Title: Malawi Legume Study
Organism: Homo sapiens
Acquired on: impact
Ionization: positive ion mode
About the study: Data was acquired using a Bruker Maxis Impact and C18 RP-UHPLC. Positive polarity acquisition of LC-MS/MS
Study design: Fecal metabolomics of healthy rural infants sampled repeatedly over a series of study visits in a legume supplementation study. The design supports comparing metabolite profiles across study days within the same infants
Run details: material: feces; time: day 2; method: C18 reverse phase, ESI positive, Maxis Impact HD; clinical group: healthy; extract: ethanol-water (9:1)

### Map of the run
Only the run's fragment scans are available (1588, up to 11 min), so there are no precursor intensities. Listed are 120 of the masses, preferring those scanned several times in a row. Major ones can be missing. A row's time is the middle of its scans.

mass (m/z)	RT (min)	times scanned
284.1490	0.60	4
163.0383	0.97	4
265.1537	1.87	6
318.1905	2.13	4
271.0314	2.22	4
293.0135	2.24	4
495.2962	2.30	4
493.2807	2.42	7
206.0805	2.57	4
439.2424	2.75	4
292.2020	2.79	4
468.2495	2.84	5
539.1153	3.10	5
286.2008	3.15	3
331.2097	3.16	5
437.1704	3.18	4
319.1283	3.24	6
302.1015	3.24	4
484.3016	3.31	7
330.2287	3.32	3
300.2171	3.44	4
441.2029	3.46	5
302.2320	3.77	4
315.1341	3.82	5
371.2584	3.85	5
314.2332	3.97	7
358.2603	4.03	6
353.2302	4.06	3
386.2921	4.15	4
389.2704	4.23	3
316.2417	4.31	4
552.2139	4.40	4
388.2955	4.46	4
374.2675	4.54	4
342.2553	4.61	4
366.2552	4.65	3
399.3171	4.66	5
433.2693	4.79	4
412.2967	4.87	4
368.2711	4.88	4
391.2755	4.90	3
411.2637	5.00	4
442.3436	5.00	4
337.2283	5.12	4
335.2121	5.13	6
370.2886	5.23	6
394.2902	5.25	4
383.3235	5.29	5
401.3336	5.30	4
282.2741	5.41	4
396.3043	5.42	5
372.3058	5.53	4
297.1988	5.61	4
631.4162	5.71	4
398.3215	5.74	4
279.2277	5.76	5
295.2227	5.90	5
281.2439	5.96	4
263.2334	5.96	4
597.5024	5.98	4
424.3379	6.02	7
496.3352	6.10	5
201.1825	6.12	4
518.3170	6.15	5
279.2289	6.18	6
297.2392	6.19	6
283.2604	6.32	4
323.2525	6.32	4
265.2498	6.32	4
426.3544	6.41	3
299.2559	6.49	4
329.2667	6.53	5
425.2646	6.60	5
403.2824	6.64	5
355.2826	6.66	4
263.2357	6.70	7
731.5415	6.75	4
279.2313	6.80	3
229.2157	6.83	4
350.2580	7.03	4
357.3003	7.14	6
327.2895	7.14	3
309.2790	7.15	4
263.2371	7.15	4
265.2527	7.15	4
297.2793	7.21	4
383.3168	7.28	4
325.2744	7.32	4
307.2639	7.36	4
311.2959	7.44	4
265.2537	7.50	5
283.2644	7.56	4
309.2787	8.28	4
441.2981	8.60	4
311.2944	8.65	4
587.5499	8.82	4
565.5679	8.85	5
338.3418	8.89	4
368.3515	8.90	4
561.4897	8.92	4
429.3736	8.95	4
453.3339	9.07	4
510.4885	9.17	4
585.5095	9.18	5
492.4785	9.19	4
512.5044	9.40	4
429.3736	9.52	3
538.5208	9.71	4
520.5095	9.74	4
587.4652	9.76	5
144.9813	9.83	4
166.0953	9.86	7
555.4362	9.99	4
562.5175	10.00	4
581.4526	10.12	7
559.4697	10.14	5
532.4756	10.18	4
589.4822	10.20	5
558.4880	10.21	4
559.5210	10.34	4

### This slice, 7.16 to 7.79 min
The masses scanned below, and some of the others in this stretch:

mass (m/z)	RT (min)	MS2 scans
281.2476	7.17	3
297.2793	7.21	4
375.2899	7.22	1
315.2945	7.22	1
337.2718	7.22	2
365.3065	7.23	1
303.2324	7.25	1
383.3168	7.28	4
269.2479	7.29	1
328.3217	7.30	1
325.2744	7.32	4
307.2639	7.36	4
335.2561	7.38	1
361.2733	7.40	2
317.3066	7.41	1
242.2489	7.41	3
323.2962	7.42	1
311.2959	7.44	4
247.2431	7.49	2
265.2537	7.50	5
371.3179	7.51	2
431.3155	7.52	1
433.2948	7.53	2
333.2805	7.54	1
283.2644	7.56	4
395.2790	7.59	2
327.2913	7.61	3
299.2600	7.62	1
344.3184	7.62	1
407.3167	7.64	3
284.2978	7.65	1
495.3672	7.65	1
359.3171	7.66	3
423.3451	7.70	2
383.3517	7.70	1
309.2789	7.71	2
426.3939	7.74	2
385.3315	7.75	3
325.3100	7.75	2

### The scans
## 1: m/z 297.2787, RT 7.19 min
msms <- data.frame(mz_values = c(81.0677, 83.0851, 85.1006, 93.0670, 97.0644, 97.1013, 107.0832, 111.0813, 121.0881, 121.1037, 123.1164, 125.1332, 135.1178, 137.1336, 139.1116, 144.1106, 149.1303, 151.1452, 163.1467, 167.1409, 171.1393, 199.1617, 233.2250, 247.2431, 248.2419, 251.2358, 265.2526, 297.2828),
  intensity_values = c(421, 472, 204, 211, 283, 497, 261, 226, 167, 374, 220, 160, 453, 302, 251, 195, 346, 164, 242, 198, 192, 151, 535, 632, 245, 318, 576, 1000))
Neutral losses: CH4O to 265.2526, C2H6O to 251.2358. Small ions: 139.1116 C9H15O+, 123.1164 C9H15+, 97.1013 C7H13+, 85.1006 C6H13+, 83.0851 C6H11+. No confident formula. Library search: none.

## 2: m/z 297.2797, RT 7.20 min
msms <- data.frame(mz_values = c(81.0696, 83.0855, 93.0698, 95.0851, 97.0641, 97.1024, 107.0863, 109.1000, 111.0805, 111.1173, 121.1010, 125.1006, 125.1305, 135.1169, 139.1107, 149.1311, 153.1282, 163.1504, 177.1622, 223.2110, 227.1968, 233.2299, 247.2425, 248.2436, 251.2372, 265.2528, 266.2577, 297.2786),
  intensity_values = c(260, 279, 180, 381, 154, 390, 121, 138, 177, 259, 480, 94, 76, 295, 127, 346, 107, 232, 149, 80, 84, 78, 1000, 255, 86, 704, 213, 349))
Likely formula C19H36O2 ([M+H]+, ion C19H37O2+).
Peak assignments: 297.2786 C19H37O2+ precursor | 265.2528 C18H33O+ (CH4O lost) | 251.2372 C17H31O+ (C2H6O lost) | 247.2425 C18H31+ | 149.1311 C11H17+ | 139.1107 C9H15O+ | 135.1169 C10H15+ | 121.1010 C9H13+ | 111.1173 C8H15+ | 111.0805 C7H11O+ | 109.1000 C8H13+ | 97.0641 C6H9O+ | 95.0851 C7H11+ | 93.0698 C7H9+ | 83.0855 C6H11+ | 81.0696 C6H9+

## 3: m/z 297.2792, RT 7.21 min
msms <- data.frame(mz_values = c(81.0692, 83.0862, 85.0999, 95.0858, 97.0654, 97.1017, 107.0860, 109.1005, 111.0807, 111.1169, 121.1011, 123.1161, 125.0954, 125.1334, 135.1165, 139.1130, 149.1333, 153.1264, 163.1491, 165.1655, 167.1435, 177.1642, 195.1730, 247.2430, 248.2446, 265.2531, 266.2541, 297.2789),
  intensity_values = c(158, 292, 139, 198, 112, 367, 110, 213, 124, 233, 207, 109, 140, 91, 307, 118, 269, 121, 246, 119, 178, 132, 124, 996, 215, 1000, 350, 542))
Likely formula C19H36O2 ([M+H]+, ion C19H37O2+).
Peak assignments: 297.2789 C19H37O2+ precursor | 265.2531 C18H33O+ (CH4O lost) | 195.1730 C13H23O+ | 167.1435 C11H19O+ | 153.1264 C10H17O+ | 135.1165 C10H15+ | 125.0954 C8H13O+ | 123.1161 C9H15+ | 121.1011 C9H13+ | 111.1169 C8H15+ | 111.0807 C7H11O+ | 109.1005 C8H13+ | 107.0860 C8H11+ | 97.1017 C7H13+ | 97.0654 C6H9O+ | 95.0858 C7H11+ | 85.0999 C6H13+ | 83.0862 C6H11+ | 81.0692 C6H9+

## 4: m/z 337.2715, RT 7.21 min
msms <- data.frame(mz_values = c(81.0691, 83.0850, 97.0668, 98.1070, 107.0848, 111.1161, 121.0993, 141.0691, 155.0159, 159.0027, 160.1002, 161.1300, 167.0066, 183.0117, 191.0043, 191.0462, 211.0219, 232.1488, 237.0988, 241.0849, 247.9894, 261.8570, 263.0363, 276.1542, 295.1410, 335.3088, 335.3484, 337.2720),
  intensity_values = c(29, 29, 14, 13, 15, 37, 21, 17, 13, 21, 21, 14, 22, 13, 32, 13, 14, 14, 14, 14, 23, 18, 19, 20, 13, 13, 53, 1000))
Ion formula probably C21H37O3+. This scan alone may not settle the call.

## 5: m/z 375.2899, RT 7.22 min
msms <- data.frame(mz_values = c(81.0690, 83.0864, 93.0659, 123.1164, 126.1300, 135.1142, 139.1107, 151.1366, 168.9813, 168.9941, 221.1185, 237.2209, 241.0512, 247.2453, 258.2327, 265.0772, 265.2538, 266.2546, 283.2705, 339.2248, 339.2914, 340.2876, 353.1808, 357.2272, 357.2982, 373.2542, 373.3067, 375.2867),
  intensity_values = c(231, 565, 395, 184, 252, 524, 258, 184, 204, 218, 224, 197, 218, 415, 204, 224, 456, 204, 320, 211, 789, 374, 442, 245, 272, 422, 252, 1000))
Ion formula probably C24H39O3+. Much of the strong signal is not assigned to this ion.

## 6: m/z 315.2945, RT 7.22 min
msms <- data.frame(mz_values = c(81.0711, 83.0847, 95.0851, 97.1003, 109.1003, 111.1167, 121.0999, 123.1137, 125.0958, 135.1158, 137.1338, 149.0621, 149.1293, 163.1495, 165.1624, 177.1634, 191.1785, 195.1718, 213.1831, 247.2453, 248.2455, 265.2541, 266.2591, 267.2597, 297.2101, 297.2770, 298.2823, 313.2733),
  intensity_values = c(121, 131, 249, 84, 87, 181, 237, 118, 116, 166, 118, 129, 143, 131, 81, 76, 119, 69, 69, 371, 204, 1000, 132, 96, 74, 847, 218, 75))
Small ions: 111.1167 C8H15+, 109.1003 C8H13+, 97.1003 C7H13+, 95.0851 C7H11+, 83.0847 C6H11+. No confident formula. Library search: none.

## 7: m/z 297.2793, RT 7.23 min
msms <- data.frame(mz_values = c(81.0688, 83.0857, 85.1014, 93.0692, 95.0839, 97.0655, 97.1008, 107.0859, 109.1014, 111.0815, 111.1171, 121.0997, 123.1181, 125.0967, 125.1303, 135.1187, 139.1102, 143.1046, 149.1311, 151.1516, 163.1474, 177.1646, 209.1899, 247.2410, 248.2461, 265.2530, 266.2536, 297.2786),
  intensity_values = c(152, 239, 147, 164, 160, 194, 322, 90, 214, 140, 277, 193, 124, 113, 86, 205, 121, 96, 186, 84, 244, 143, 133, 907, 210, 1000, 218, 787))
Likely formula C19H36O2 ([M+H]+, ion C19H37O2+).
Peak assignments: 297.2786 C19H37O2+ precursor | 265.2530 C18H33O+ (CH4O lost) | 247.2410 C18H31+ | 209.1899 C14H25O+ (C5H12O lost) | 163.1474 C12H19+ | 149.1311 C11H17+ | 125.0967 C8H13O+ | 111.1171 C8H15+ | 109.1014 C8H13+ | 107.0859 C8H11+ | 97.1008 C7H13+ | 93.0692 C7H9+ | 85.1014 C6H13+ | 83.0857 C6H11+ | 81.0688 C6H9+

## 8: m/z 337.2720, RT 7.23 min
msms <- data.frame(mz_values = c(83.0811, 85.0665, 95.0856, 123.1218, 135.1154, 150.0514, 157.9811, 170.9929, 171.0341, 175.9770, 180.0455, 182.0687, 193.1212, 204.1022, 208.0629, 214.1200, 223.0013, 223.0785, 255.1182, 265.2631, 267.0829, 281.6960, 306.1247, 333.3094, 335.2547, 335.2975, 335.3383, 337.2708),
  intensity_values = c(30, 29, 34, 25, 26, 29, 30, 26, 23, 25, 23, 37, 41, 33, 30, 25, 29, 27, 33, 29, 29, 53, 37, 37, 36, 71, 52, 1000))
Ion formula probably C21H37O3+. This scan alone may not settle the call.

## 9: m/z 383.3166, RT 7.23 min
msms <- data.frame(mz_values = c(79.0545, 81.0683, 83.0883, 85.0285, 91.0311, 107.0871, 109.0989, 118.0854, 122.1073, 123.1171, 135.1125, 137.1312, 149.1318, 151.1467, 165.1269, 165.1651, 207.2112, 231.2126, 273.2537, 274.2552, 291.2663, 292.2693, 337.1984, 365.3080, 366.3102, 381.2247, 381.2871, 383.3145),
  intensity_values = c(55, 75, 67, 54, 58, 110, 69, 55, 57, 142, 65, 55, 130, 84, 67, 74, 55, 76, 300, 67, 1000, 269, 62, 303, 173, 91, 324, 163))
Tentatively the lipid MG 20:2 (C23H42O4, [M+H]+).
Peak assignments: 383.3145 C23H43O4+ precursor | 291.2663 C20H35O+ (C3H8O3 lost) | 207.2112 C15H27+ | 165.1269 C11H17O+ | 151.1467 C11H19+ | 149.1318 C11H17+ | 137.1312 C10H17+ | 123.1171 C9H15+ | 85.0285 C4H5O2+ | 79.0545 C6H7+

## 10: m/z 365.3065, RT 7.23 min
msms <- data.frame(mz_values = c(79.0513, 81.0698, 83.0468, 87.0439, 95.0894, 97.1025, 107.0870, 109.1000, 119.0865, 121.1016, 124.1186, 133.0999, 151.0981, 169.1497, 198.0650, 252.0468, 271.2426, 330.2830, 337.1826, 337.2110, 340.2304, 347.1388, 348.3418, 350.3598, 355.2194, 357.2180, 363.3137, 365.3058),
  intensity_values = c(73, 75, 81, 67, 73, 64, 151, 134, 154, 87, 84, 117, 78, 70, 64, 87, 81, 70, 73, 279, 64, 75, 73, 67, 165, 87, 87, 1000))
Ion formula probably C23H41O3+. This scan alone may not settle the call.

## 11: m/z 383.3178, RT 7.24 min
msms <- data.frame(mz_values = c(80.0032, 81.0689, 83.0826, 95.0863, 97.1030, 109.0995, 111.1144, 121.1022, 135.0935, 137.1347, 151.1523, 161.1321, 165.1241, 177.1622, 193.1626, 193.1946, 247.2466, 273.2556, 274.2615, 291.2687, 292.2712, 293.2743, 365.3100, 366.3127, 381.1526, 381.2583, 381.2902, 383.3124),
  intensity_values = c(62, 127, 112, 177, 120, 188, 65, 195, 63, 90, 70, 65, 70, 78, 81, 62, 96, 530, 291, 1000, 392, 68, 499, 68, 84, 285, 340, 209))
Ion formula C23H43O4+; adduct and structure open. This scan alone may not settle the call.

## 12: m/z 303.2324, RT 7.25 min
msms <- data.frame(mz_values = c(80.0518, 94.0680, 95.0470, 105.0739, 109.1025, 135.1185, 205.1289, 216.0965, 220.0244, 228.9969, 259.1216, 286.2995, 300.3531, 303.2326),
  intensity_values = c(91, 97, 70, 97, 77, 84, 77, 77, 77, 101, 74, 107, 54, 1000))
Ion formula probably C20H31O2+. This scan alone may not settle the call.

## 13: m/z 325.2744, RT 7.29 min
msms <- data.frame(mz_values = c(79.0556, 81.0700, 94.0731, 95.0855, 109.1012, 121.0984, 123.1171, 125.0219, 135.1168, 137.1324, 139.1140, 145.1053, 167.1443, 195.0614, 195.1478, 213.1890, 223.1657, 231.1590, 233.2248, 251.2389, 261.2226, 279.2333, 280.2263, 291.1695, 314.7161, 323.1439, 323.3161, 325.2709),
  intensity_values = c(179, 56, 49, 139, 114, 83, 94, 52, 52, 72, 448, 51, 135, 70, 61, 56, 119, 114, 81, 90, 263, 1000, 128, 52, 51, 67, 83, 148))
Ion formula C20H37O3+; adduct and structure open. This scan alone may not settle the call.

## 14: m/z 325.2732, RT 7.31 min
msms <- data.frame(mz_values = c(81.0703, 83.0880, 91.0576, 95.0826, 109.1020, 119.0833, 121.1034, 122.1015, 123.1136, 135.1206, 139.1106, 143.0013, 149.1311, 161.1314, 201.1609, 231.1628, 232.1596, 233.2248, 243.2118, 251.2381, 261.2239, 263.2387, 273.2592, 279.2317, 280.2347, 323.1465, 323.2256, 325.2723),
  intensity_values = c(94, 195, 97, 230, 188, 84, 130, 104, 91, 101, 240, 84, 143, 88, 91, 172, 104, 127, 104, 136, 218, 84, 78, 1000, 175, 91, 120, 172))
Ion formula C20H37O3+; adduct and structure open.

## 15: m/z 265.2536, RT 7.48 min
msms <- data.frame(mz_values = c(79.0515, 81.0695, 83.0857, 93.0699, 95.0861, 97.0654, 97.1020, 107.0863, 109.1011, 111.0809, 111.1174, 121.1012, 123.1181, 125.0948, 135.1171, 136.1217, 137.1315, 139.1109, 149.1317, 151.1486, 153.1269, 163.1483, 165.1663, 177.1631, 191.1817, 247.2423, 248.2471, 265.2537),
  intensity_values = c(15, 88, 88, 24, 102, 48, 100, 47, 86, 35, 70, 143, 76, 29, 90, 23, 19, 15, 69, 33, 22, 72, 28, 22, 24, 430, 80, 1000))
Ion formula C18H33O+; adduct and structure open. Class: Fatty Acyls. Possibly formed in the source.
Peak assignments: 265.2537 C18H33O+ precursor | 247.2423 C18H31+ (H2O lost) | 177.1631 C13H21+ (C5H12O lost) | 163.1483 C12H19+ | 153.1269 C10H17O+ | 151.1486 C11H19+ | 149.1317 C11H17+ | 137.1315 C10H17+ | 135.1171 C10H15+ | 125.0948 C8H13O+ | 121.1012 C9H13+ | 111.1174 C8H15+ | 111.0809 C7H11O+ | 109.1011 C8H13+ | 97.0654 C6H9O+ | 95.0861 C7H11+ | 93.0699 C7H9+ | 83.0857 C6H11+ | 81.0695 C6H9+

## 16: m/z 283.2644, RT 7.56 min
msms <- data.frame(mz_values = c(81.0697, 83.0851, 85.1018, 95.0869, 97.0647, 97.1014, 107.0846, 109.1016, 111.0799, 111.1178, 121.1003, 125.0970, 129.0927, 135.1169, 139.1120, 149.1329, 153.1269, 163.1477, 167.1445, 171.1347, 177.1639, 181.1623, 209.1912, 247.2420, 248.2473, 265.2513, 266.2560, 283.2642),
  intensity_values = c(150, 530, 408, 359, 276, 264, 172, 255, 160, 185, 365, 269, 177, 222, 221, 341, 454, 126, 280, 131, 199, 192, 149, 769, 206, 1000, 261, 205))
Ion formula C18H35O2+; adduct and structure open.
Peak assignments: 283.2642 C18H35O2+ precursor | 265.2513 C18H33O+ (H2O lost) | 247.2420 C18H31+ (2 H2O lost) | 153.1269 C10H17O+ | 149.1329 C11H17+ | 139.1120 C9H15O+ | 135.1169 C10H15+ | 121.1003 C9H13+ | 111.0799 C7H11O+ | 109.1016 C8H13+ | 107.0846 C8H11+ | 97.1014 C7H13+ | 97.0647 C6H9O+ | 85.1018 C6H13+ | 83.0851 C6H11+ | 81.0697 C6H9+

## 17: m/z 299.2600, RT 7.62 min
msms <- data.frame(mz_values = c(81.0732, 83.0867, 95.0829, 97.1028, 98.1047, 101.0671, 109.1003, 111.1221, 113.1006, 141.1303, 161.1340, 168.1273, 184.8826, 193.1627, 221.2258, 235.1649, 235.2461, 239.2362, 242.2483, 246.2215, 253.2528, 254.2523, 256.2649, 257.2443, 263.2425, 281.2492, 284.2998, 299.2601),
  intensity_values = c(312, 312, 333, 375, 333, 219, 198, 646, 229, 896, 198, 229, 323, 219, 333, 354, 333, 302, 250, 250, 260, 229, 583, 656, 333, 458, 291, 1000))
Neutral losses: H2O to 281.2492, CH2O2 to 253.2528. No confident formula. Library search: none.

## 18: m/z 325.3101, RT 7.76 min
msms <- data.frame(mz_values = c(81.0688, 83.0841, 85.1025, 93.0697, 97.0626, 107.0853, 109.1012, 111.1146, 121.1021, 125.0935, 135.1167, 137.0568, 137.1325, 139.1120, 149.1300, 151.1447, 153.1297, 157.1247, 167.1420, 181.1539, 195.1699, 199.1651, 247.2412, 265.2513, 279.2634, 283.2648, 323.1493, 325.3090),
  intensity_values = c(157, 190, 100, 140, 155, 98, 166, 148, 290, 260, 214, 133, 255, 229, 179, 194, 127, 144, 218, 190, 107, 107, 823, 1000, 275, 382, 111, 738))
Tentatively the lipid FA 18:1 ester of isopropanol (C21H40O2, [M+H]+). This scan alone may not settle the call.
Peak assignments: 325.3090 C21H41O2+ precursor | 265.2513 C18H33O+ (C3H8O lost) | 247.2412 C18H31+ | 167.1420 C11H19O+ | 139.1120 C9H15O+ | 137.1325 C10H17+ | 135.1167 C10H15+ | 109.1012 C8H13+ | 107.0853 C8H11+ | 93.0697 C7H9+ | 81.0688 C6H9+

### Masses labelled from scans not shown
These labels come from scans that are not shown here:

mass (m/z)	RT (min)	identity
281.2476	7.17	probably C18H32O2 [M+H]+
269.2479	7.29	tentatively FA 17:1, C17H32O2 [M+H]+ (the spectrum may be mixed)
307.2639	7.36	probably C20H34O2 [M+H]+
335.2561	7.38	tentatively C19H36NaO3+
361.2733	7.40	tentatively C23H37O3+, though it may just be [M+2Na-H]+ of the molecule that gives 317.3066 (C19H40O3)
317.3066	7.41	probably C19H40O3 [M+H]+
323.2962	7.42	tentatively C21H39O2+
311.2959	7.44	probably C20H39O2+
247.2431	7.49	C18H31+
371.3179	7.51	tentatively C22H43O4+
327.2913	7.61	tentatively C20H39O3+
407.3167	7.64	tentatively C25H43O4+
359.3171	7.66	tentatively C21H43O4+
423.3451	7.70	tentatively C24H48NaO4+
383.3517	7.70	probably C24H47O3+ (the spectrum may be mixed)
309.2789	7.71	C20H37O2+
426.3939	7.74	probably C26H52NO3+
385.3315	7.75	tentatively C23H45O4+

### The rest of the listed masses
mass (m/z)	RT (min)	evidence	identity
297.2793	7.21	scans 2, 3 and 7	probably C19H36O2 [M+H]+
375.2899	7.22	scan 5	tentatively C24H39O3+ (the spectrum may be mixed)
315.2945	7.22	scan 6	unknown
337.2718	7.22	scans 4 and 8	tentatively C21H37O3+
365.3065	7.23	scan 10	tentatively C23H41O3+
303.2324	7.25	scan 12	tentatively C20H31O2+
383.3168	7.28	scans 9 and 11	tentatively MG 20:2, C23H42O4 [M+H]+
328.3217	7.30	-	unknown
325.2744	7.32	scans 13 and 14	probably C20H37O3+
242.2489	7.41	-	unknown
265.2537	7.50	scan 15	C18H33O+
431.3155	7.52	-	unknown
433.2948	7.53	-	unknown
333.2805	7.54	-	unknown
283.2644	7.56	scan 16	C18H35O2+
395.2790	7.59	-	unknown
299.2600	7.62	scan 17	unknown
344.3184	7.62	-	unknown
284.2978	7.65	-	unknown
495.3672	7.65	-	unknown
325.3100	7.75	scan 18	tentatively FA 18:1 ester of isopropanol, C21H40O2 [M+H]+, usually a lab contaminant